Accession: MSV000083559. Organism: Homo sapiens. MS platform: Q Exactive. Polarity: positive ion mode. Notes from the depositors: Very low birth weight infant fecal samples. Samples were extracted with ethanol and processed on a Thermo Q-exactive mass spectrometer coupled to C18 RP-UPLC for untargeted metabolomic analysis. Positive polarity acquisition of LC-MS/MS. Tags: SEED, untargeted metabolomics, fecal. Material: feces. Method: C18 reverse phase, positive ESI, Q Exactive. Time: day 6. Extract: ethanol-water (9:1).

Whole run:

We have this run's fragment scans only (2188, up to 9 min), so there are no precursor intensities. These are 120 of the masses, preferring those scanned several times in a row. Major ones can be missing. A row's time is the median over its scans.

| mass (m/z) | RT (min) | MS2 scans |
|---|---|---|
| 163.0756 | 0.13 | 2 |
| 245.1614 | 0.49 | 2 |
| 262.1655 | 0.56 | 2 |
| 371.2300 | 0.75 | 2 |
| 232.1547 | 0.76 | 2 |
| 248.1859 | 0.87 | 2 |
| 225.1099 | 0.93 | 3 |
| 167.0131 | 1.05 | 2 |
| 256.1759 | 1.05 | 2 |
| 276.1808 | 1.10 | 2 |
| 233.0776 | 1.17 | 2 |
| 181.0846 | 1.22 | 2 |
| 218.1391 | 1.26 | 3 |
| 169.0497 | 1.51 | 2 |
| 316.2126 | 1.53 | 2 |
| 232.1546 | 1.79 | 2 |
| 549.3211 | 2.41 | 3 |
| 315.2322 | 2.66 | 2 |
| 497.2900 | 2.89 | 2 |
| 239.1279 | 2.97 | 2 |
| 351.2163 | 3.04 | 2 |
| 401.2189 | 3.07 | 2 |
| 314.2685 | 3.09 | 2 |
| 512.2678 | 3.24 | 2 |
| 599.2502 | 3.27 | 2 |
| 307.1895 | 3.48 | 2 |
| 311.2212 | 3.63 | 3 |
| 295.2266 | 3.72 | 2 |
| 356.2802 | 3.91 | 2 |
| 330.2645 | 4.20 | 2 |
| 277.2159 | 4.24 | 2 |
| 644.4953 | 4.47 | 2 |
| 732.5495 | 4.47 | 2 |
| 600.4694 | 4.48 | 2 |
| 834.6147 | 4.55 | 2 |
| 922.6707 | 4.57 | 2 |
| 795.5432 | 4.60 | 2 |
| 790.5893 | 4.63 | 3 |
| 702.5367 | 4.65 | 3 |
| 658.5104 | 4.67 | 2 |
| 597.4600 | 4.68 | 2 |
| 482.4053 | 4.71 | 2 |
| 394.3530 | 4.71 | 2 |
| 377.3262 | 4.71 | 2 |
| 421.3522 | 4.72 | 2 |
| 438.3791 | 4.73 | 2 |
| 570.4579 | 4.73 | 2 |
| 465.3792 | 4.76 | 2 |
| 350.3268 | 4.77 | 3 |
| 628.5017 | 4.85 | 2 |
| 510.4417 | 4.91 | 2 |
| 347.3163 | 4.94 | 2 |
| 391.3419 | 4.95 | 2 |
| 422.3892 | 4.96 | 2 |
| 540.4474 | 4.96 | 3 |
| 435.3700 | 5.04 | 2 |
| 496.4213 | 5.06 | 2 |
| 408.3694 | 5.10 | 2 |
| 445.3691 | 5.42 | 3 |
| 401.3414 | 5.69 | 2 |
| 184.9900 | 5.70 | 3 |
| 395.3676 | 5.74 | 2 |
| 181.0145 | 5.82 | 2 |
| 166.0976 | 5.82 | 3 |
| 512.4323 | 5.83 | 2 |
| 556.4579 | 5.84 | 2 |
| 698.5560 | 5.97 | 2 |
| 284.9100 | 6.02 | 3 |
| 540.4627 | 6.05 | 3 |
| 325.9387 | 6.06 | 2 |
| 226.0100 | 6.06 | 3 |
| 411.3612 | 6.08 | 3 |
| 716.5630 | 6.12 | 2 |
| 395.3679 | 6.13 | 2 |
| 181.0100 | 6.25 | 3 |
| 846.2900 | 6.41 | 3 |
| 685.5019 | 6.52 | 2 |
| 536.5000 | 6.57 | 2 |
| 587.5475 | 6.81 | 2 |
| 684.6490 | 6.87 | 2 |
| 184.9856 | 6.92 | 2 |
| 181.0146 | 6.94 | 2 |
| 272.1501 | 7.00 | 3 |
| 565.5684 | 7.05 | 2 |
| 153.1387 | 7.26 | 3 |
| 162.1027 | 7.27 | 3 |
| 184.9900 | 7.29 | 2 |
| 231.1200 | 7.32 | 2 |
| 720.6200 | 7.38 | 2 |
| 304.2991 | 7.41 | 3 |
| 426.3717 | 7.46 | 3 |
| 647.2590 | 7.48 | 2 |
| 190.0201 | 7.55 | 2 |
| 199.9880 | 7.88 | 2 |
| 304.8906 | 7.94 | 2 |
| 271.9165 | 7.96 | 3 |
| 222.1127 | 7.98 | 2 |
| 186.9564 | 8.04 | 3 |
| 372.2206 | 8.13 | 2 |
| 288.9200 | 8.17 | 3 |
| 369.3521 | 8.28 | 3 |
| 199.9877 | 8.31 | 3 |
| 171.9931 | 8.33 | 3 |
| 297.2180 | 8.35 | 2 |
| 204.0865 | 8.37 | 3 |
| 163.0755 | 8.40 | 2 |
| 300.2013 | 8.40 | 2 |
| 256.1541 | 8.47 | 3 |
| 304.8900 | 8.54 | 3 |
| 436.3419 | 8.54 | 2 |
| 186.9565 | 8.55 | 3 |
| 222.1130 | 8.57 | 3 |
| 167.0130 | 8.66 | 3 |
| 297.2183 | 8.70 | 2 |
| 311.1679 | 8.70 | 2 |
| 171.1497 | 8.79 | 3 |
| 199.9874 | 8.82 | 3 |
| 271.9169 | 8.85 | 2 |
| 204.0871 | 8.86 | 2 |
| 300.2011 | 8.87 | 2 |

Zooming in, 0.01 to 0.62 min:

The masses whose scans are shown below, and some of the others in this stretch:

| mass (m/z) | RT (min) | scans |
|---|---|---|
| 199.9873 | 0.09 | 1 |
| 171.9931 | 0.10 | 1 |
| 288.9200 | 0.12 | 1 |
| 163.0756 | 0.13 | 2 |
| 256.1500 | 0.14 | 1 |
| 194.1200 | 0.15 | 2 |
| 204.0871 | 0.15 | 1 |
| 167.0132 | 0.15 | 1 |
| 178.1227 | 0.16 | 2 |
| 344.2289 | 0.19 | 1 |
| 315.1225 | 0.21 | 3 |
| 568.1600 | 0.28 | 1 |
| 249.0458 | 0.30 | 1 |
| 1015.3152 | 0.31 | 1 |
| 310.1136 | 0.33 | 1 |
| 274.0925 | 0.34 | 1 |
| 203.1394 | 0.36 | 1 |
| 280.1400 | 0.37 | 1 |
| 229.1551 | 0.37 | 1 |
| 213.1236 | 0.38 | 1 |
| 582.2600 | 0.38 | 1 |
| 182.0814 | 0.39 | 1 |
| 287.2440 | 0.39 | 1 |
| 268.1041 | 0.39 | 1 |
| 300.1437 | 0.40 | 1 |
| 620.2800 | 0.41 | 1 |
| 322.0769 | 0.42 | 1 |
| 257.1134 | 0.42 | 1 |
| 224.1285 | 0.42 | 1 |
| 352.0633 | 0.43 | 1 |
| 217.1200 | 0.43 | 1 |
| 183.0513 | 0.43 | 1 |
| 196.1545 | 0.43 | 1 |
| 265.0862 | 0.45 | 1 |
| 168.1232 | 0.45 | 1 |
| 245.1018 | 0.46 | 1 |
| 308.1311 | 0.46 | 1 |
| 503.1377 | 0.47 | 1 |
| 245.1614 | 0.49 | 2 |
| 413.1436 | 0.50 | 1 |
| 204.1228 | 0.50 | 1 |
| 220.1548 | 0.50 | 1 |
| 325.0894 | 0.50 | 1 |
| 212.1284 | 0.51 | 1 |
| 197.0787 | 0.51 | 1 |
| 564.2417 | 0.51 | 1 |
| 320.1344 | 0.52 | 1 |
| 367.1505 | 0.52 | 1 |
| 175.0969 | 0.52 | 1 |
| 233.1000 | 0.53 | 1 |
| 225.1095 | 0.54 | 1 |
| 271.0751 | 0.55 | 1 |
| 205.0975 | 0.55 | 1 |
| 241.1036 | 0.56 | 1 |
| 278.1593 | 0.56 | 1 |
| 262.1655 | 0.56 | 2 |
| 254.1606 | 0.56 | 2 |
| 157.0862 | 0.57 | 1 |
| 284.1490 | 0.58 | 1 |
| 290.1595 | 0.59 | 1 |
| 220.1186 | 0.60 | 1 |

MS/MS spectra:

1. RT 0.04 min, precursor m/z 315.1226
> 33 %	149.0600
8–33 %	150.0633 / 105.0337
[M+H]+ of C18H18O5, probably Diethylene glycol dibenzoate, O=C(OCCOCCOC(=O)c1ccccc1)c1ccccc1.
Chance of each structure for C18H18O5 [M+H]+: Diethylene glycol dibenzoate, O=C(OCCOCCOC(=O)c1ccccc1)c1ccccc1: 0.84; other: 0.16
Peak assignments: m/z 105.0337 C7H5O+ benzoyl; m/z 149.0600 C9H9O2+ (*CCOC(=O)c1ccccc1)

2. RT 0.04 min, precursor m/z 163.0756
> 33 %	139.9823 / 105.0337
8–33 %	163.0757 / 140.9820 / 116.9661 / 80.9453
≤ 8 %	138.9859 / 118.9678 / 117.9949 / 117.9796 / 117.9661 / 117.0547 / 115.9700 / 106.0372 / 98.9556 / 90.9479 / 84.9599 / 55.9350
Ion formula C10H11O2+; adduct and structure open. A better scan would help confirm this. Much of the strong signal is not assigned to this ion.

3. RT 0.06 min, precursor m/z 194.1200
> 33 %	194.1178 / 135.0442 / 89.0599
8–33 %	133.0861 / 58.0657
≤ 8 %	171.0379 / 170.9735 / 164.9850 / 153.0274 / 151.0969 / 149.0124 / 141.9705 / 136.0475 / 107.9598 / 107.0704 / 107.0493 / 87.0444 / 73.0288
C11H16NO2+; most likely C11H15NO2 as [M+H]+. No structure assigned.
Peak assignments: m/z 58.0657 C3H8N+ (C8H8O2 lost); m/z 87.0444 C4H7O2+ (C7H9N lost); m/z 135.0442 C8H7O2+ (C3H9N lost); m/z 194.1178 C11H16NO2+ precursor

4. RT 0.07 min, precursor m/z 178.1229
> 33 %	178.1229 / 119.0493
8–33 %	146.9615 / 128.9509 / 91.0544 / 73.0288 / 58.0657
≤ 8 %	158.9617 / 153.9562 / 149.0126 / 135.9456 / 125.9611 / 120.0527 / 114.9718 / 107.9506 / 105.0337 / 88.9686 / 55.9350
Tentatively trimethyl(phenacyl)azanium, C[N+](C)(C)CC(=O)c1ccccc1 or a related isomer (C11H16NO, [M]+).
Chance of each structure for C11H16NO [M]+: trimethyl(phenacyl)azanium, C[N+](C)(C)CC(=O)c1ccccc1: 0.20; other: 0.80
Peak assignments: m/z 58.0657 C3H8N+ (C8H8O lost); m/z 91.0544 C7H7+ (C4H9NO lost); m/z 105.0337 C7H5O+ (C4H11N lost); m/z 119.0493 C8H7O+ (C3H9N lost); m/z 178.1229 C11H16NO+ precursor

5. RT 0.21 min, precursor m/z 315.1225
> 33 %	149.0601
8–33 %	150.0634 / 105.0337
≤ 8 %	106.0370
[M+H]+ of C18H18O5, probably Diethylene glycol dibenzoate, O=C(OCCOCCOC(=O)c1ccccc1)c1ccccc1.
Chance of each structure for C18H18O5 [M+H]+: Diethylene glycol dibenzoate, O=C(OCCOCCOC(=O)c1ccccc1)c1ccccc1: 0.84; other: 0.16
Peak assignments: m/z 105.0337 C7H5O+ benzoyl; m/z 149.0601 C9H9O2+ (*CCOC(=O)c1ccccc1)

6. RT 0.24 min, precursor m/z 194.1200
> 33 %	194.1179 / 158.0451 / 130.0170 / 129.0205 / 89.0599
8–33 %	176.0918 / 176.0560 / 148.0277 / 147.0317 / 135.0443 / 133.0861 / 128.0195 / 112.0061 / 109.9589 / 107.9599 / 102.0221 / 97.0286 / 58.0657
Ion formula C11H16NO2+; adduct and structure open. Much of the strong signal is not assigned to this ion.

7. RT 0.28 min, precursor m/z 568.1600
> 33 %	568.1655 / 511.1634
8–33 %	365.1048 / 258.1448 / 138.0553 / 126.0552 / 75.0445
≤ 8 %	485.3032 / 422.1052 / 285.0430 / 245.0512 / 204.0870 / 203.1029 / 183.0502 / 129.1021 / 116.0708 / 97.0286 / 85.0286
Low-mass fragments fit 116.0708 C5H10NO2+, 85.0286 C4H5O2+, 75.0445 C3H7O2+.

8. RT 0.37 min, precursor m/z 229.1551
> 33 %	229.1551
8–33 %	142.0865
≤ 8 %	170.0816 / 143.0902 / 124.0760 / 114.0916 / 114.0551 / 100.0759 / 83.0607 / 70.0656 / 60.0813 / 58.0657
[M]+ of C11H21N2O3, probably Tmap, CC(C(=O)N1CCCC1C(=O)[O-])[N+](C)(C)C. Class: Carboxylic acids and derivatives.
Chance of each structure for C11H20N2O3 [M]+: Tmap, CC(C(=O)N1CCCC1C(=O)[O-])[N+](C)(C)C: 0.70; other: 0.30
Peak assignments: m/z 58.0657 C3H8N+ (C8H13NO3 lost); m/z 60.0813 C3H10N+ protonated trimethylamine; m/z 70.0656 C4H8N+ pyrrolinium (proline/pyrrolidine immonium); m/z 83.0607 C4H7N2+ (C7H14O3 lost); m/z 100.0759 C5H10NO+ (C6H11NO2 lost); m/z 114.0551 C5H8NO2+ (C6H13NO lost); m/z 114.0916 C6H12NO+ (C5H9NO2 lost); m/z 124.0760 C7H10NO+ (C4H11NO2 lost); m/z 142.0865 C7H12NO2+ (C4H9NO lost); m/z 170.0816 C8H12NO3+ (C3H9N lost); m/z 229.1551 C11H21N2O3+ precursor

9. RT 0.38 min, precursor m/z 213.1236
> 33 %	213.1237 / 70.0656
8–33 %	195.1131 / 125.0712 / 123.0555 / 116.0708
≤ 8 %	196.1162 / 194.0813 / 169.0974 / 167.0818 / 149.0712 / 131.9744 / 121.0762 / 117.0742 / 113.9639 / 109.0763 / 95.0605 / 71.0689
Tentatively Pro-Pro, O=C(O)C1CCCN1C(=O)C1CCCN1 or a related isomer (C10H16N2O3, [M+H]+). Class: Carboxylic acids and derivatives.
Peak assignments: m/z 70.0656 C4H8N+ (C6H9NO3 lost); m/z 116.0708 C5H10NO2+ (C5H7NO lost); m/z 123.0555 C6H7N2O+ (C4H10O2 lost); m/z 125.0712 C6H9N2O+ (C4H8O2 lost); m/z 195.1131 C10H15N2O2+ (H2O lost); m/z 213.1237 C10H17N2O3+ precursor

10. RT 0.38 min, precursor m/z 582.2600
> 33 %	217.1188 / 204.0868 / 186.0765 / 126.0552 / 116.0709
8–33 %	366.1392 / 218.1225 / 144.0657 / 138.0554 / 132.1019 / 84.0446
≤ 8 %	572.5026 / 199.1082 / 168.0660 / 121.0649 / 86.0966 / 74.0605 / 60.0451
Low-mass fragments fit 144.0657 C6H10NO3+, 116.0709 C5H10NO2+, 84.0446 C4H6NO+, 74.0605 C3H8NO+, 60.0451 C2H6NO+.

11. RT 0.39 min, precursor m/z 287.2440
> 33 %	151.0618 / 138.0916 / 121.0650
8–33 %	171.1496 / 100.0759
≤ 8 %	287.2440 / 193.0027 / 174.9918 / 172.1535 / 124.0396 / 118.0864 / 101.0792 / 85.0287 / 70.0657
Tentatively N1,N12-Diacetylspermine, CC(=O)NCCCNCCCCNCCCNC(C)=O (C14H30N4O2, [M+H]+). A better scan would help confirm this.
Chance of each structure for C14H30N4O2 [M+H]+: N1,N12-Diacetylspermine, CC(=O)NCCCNCCCCNCCCNC(C)=O: 0.61; other: 0.39
Peak assignments: m/z 100.0759 C5H10NO+ (C9H21N3O lost); m/z 121.0650 C8H9O+; m/z 124.0396 C6H6NO2+; m/z 138.0916 C8H12NO+; m/z 171.1496 C9H19N2O+ (C5H12N2O lost); m/z 287.2440 C14H31N4O2+ precursor

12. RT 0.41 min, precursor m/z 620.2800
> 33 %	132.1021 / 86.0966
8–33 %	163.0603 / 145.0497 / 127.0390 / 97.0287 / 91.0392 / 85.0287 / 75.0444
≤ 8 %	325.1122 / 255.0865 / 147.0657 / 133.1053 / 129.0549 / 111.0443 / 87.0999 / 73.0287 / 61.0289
Low-mass fragments fit 91.0392 C3H7O3+, 86.0966 C5H12N+, 85.0287 C4H5O2+, 75.0444 C3H7O2+.

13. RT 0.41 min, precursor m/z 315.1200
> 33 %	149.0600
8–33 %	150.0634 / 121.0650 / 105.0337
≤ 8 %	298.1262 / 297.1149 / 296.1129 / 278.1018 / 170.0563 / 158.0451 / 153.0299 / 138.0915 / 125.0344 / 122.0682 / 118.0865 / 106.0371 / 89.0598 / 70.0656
Formula candidates: C13H19N2O7+, score 0.19.

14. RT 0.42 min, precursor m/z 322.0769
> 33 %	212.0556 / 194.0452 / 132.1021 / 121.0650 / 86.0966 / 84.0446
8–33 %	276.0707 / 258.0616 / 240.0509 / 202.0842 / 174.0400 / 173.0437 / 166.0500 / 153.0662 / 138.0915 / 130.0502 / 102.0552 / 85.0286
C11H16NO10+; most likely C11H15NO10 as [M+H]+. No structure assigned. Class: Carboxylic acids and derivatives.
Chance of each structure for C11H15NO10 [M+H]+: O=C(O)CCC(NC(=O)CC(O)(CC(=O)O)C(=O)O)C(=O)O: 0.41; O=C(O)CCC(NC(=O)C(O)(CC(=O)O)CC(=O)O)C(=O)O: 0.08; other: 0.51
Peak assignments: m/z 84.0446 C4H6NO+; m/z 85.0286 C4H5O2+; m/z 86.0966 C5H12N+; m/z 102.0552 C4H8NO2+; m/z 121.0650 C8H9O+; m/z 130.0502 C5H8NO3+ (C6H8O7 lost); m/z 138.0915 C8H12NO+ (C3H4O9 lost); m/z 166.0500 C8H8NO3+ (C3H8O7 lost); m/z 173.0437 C7H9O5+ (C4H7NO5 lost); m/z 174.0400 C6H8NO5+ (C5H8O5 lost); m/z 194.0452 C9H8NO4+; m/z 212.0556 C9H10NO5+ (C2H6O5 lost); m/z 240.0509 C10H10NO6+; m/z 258.0616 C10H12NO7+ (CH2O2 + H2O lost); m/z 276.0707 C10H14NO8+ (CH2O2 lost)

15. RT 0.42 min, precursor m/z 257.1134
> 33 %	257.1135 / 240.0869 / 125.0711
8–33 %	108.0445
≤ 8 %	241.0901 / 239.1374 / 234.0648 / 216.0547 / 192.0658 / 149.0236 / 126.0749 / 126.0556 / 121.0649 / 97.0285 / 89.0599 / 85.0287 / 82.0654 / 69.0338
Tentatively 1-(beta-Ribofuranosyl)-1,4-dihydronicotinamide, NC(=O)C1=CN(C2OC(CO)C(O)C2O)C=CC1 (C11H16N2O5, [M+H]+).
Chance of each structure for C11H16N2O5 [M+H]+: 1-(beta-Ribofuranosyl)-1,4-dihydronicotinamide, NC(=O)C1=CN(C2OC(CO)C(O)C2O)C=CC1: 0.57; NC(=O)C1=CN(C2(O)COC(CO)C2O)C=CC1: 0.03; other: 0.40
Peak assignments: m/z 82.0654 C5H8N+ (C6H9NO5 lost); m/z 85.0287 C4H5O2+ (C7H12N2O3 lost); m/z 89.0599 C4H9O2+ (C7H8N2O3 lost); m/z 97.0285 C5H5O2+ (C6H12N2O3 lost); m/z 108.0445 C6H6NO+ (C5H11NO4 lost); m/z 121.0649 C8H9O+ (C3H8N2O4 lost); m/z 125.0711 C6H9N2O+ (C5H8O4 lost); m/z 126.0556 C6H8NO2+ (C5H9NO3 lost); m/z 149.0236 C8H5O3+; m/z 240.0869 C11H14NO5+ (NH3 lost); m/z 257.1135 C11H17N2O5+ precursor

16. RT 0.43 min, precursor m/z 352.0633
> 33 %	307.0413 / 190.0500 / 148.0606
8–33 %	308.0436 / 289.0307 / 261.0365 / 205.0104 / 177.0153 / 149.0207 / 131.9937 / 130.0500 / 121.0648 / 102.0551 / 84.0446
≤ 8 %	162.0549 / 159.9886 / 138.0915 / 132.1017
C11H18N3O6S2+; most likely C11H17N3O6S2 as [M+H]+. No structure assigned. A better scan would help confirm this.
Peak assignments: m/z 84.0446 C4H6NO+; m/z 102.0551 C4H8NO2+; m/z 121.0648 C8H9O+; m/z 130.0500 C5H8NO3+; m/z 132.1017 C6H14NO2+; m/z 138.0915 C8H12NO+; m/z 148.0606 C5H10NO4+; m/z 149.0207 C4H9N2S2+; m/z 162.0549 C9H8NO2+; m/z 190.0500 C10H8NO3+; m/z 205.0104 C6H9N2O2S2+ (C5H9NO4 lost); m/z 261.0365 C9H13N2O3S2+ (C2H5NO3 lost); m/z 289.0307 C10H13N2O4S2+ (CH5NO2 lost); m/z 307.0413 C10H15N2O5S2+ (CH3NO lost)

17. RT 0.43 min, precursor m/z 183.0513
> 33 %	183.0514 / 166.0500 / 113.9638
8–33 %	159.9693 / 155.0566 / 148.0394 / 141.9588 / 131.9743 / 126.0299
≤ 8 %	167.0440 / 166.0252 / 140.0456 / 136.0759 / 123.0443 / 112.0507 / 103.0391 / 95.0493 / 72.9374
Ion formula C6H7N4O3+; adduct and structure open. A better scan would help confirm this.

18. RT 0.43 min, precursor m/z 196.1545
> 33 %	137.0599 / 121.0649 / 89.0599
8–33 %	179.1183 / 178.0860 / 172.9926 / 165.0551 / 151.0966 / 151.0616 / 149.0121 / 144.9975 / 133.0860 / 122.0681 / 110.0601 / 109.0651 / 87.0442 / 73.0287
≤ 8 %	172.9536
Ion formula C8H22NO4+; adduct and structure open. A better scan would help confirm this.

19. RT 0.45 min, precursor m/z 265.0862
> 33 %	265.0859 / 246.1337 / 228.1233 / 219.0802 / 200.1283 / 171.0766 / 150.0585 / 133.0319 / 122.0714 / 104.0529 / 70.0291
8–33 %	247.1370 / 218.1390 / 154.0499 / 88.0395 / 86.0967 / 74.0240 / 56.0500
Ion formula C9H17N2O5S+; adduct and structure open.
Peak assignments: m/z 56.0500 C3H6N+; m/z 70.0291 C3H4NO+ (C6H13NO4S lost); m/z 74.0240 C2H4NO2+ (C7H13NO3S lost); m/z 86.0967 C5H12N+ (C4H5NO5S lost); m/z 88.0395 C3H6NO2+ (C6H11NO3S lost); m/z 104.0529 C4H10NS+ (C5H7NO5 lost); m/z 133.0319 C5H9O2S+ (C4H8N2O3 lost); m/z 150.0585 C5H12NO2S+ (C4H5NO3 lost); m/z 154.0499 C7H8NO3+; m/z 171.0766 C7H11N2O3+ (C2H6O2S lost); m/z 219.0802 C8H15N2O3S+ (CH2O2 lost); m/z 265.0859 C9H17N2O5S+ precursor

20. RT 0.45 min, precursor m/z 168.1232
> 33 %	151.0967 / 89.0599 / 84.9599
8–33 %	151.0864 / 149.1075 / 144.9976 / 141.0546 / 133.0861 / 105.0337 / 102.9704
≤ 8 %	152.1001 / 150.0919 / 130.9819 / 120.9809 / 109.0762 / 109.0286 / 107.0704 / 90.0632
Tentatively Triethylene glycol, OCCOCCOCCO (C6H14O4, [M+NH4]+).
Chance of each structure for C6H14O4 [M+NH4]+: Triethylene glycol, OCCOCCOCCO: 0.51; 1-[1-(1-hydroxyethoxy)ethoxy]ethanol, CC(O)OC(C)OC(C)O: 0.03; other: 0.46
Peak assignments: m/z 89.0599 C4H9O2+; m/z 107.0704 C4H11O3+ (C2H7NO lost); m/z 133.0861 C6H13O3+ (H2O + NH3 lost); m/z 151.0967 C6H15O4+ (NH3 lost)

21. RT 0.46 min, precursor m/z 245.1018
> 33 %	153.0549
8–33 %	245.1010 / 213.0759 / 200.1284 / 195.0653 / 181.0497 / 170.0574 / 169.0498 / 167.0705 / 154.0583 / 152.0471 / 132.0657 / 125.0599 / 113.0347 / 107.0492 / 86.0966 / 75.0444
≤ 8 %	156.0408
Precursor loses CH4O to 213.0759. Low-mass fragments fit 86.0966 C5H12N+, 75.0444 C3H7O2+.

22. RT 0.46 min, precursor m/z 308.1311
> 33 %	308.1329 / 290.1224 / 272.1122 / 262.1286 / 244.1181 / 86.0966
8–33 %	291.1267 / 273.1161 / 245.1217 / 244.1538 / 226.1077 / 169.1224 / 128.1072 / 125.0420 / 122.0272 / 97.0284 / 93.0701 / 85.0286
C12H22NO8+; most likely C12H21NO8 as [M+H]+. No structure assigned.
Peak assignments: m/z 85.0286 C4H5O2+; m/z 86.0966 C5H12N+; m/z 93.0701 C7H9+; m/z 97.0284 C5H5O2+; m/z 128.1072 C7H14NO+ (C5H8O7 lost); m/z 169.1224 C10H17O2+ (C2H5NO6 lost); m/z 226.1077 C11H16NO4+; m/z 244.1181 C11H18NO5+ (CH2O2 + H2O lost); m/z 262.1286 C11H20NO6+ (CH2O2 lost); m/z 272.1122 C12H18NO6+ (2 H2O lost); m/z 290.1224 C12H20NO7+ (H2O lost); m/z 308.1329 C12H22NO8+ precursor

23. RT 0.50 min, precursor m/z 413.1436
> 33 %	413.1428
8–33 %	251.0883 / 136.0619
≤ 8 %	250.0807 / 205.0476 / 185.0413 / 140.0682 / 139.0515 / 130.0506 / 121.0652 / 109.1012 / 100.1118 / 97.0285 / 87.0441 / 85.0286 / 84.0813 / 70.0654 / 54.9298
Low-mass fragments fit 130.0506 C5H8NO3+, 109.1012 C8H13+, 100.1118 C6H14N+, 87.0441 C4H7O2+, 85.0286 C4H5O2+, 84.0813 C5H10N+, 70.0654 C4H8N+.

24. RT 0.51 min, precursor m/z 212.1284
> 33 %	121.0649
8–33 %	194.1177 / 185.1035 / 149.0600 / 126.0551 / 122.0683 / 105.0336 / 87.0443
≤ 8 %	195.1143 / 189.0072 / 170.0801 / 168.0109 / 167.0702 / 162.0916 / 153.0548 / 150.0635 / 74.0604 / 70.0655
C11H18NO3+; most likely C11H17NO3 as [M+H]+. No structure assigned.
Peak assignments: m/z 74.0604 C3H8NO+ (C8H10O2 lost); m/z 87.0443 C4H7O2+ (C7H11NO lost); m/z 105.0336 C7H5O+; m/z 121.0649 C8H9O+ (C3H9NO2 lost); m/z 126.0551 C6H8NO2+ (C5H10O lost); m/z 149.0600 C9H9O2+; m/z 153.0548 C8H9O3+ (C3H9N lost); m/z 167.0702 C9H11O3+ (C2H7N lost); m/z 194.1177 C11H16NO2+ (H2O lost)

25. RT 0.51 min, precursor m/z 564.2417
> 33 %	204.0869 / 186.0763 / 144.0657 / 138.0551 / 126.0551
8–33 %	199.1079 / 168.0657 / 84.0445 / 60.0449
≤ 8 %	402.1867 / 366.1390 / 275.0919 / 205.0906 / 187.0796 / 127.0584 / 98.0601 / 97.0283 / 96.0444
C23H38N3O13+; most likely C23H37N3O13 as [M+H]+. No structure assigned. Class: Organooxygen compounds.
Peak assignments: m/z 60.0449 C2H6NO+; m/z 84.0445 C4H6NO+; m/z 96.0444 C5H6NO+; m/z 98.0601 C5H8NO+; m/z 126.0551 C6H8NO2+; m/z 138.0551 C7H8NO2+; m/z 144.0657 C6H10NO3+; m/z 168.0657 C8H10NO3+; m/z 186.0763 C8H12NO4+; m/z 199.1079 C9H15N2O3+; m/z 204.0869 C8H14NO5+; m/z 366.1390 C14H24NO10+ (C9H14N2O3 lost); m/z 402.1867 C17H28N3O8+ (C6H10O5 lost)

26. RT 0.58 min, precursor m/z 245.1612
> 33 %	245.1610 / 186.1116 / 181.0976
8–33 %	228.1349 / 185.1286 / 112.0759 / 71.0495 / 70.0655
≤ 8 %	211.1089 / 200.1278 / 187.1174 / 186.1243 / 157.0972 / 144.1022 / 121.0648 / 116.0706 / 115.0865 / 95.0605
C10H21N4O3+; most likely C10H20N4O3 as [M+H]+. No structure assigned. Class: Carboxylic acids and derivatives.
Chance of each structure for C10H20N4O3 [M+H]+: CCOC(=O)C(CCCN=C(N)N)NC(C)=O: 0.15; other: 0.85
Peak assignments: m/z 70.0655 C4H8N+ (C6H13N3O3 lost); m/z 71.0495 C4H7O+ (C6H14N4O2 lost); m/z 95.0605 C5H7N2+ (C5H14N2O3 lost); m/z 112.0759 C6H10NO+ (C4H11N3O2 lost); m/z 115.0865 C5H11N2O+ (C5H10N2O2 lost); m/z 116.0706 C5H10NO2+ (C5H11N3O lost); m/z 121.0648 C8H9O+; m/z 144.1022 C7H14NO2+ (C3H7N3O lost); m/z 157.0972 C7H13N2O2+ (C3H8N2O lost); m/z 181.0976 C9H13N2O2+; m/z 185.1286 C9H17N2O2+ (CH4N2O lost); m/z 186.1243 C8H16N3O2+ (C2H5NO lost); m/z 228.1349 C10H18N3O3+ (NH3 lost); m/z 245.1610 C10H21N4O3+ precursor

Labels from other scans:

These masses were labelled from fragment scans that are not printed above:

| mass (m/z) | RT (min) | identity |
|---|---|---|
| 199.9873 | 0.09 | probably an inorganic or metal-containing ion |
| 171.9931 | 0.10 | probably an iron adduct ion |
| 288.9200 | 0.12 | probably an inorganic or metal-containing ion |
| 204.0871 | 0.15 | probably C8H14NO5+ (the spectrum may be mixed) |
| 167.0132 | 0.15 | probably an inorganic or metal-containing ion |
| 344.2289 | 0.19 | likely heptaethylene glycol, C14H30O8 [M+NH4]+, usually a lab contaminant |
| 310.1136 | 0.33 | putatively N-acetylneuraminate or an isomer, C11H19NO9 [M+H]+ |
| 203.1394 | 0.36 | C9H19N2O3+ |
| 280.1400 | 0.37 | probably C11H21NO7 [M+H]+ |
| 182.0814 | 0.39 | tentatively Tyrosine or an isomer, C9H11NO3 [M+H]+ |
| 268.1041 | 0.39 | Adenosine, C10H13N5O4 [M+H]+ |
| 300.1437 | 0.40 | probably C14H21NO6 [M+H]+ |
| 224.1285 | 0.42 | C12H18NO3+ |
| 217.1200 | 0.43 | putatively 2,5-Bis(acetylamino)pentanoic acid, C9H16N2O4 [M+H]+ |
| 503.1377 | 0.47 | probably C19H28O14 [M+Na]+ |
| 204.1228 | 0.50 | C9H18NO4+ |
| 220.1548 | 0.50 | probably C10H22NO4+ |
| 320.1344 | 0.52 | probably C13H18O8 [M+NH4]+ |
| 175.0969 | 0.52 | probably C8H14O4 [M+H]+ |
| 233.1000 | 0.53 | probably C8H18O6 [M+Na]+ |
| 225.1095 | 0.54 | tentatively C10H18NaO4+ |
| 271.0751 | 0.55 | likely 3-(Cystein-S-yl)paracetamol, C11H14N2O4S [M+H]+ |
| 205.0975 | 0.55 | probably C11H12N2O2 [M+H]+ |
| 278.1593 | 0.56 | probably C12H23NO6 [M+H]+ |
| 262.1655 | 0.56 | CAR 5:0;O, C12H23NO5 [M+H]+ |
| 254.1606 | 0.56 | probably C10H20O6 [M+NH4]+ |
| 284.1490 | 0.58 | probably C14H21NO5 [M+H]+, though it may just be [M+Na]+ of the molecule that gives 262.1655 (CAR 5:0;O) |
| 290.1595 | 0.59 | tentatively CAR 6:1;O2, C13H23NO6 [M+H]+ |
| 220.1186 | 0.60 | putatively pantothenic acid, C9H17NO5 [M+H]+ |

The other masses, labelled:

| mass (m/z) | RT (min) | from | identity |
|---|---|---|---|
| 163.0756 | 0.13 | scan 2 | probably C10H11O2+ (the spectrum may be mixed) |
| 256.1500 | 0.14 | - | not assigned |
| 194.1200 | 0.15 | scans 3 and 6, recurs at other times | probably C11H15NO2 [M+H]+ (perhaps background, or a peak's tail) |
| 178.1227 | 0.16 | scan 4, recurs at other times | tentatively trimethyl(phenacyl)azanium or an isomer, C11H16NO [M]+ (perhaps background, or a peak's tail) |
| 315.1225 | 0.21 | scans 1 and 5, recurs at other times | likely Diethylene glycol dibenzoate, C18H18O5 [M+H]+, usually a lab contaminant (perhaps background, or a peak's tail) |
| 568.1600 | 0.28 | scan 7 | not assigned |
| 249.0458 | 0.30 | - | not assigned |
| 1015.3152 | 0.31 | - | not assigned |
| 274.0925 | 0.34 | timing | probably [M+H-2H2O]+ of the molecule that gives 310.1136 (putatively N-acetylneuraminate or an isomer) |
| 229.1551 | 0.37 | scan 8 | likely Tmap, C11H21N2O3 [M]+ |
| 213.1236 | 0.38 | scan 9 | tentatively Pro-Pro or an isomer, C10H16N2O3 [M+H]+ |
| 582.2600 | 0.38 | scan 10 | not assigned |
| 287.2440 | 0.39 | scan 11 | tentatively N1,N12-Diacetylspermine, C14H30N4O2 [M+H]+ |
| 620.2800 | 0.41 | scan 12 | not assigned |
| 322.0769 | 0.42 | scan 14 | probably C11H15NO10 [M+H]+ |
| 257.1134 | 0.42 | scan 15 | tentatively 1-(beta-Ribofuranosyl)-1,4-dihydronicotinamide, C11H16N2O5 [M+H]+ |
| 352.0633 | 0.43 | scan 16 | probably C11H17N3O6S2 [M+H]+ |
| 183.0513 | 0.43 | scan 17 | probably C6H7N4O3+ |
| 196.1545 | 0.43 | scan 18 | probably C8H22NO4+ |
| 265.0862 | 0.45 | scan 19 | C9H17N2O5S+ |
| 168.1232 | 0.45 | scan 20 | tentatively Triethylene glycol, C6H14O4 [M+NH4]+, usually a lab contaminant |
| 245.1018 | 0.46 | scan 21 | not assigned |
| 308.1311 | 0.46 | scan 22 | probably C12H21NO8 [M+H]+ |
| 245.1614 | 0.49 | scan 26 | probably C10H20N4O3 [M+H]+ |
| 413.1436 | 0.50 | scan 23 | not assigned |
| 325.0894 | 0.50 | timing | probably [M+Na]+ of the molecule that gives 320.1344 (C13H18O8) |
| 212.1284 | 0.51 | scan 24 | probably C11H17NO3 [M+H]+ |
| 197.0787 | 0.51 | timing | probably [M+Na]+ of the molecule that gives 175.0969 (C8H14O4) |
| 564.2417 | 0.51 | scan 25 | probably C23H37N3O13 [M+H]+ |
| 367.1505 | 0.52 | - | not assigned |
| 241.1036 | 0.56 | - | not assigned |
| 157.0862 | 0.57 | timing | probably [M+H-H2O]+ of the molecule that gives 175.0969 (C8H14O4) |

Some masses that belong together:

- At 0.33 min, 2 masses probably come from one molecule, putatively N-acetylneuraminate or an isomer (C11H19NO9): 310.1136 [M+H]+ and 274.0925 [M+H-2H2O]+.
- At 0.52 min, 2 masses probably come from one molecule, C13H18O8: 320.1344 [M+NH4]+ and 325.0894 [M+Na]+.
- At 0.52 min, 3 masses probably come from one molecule, C8H14O4: 175.0969 [M+H]+, 197.0787 [M+Na]+ and 157.0862 [M+H-H2O]+.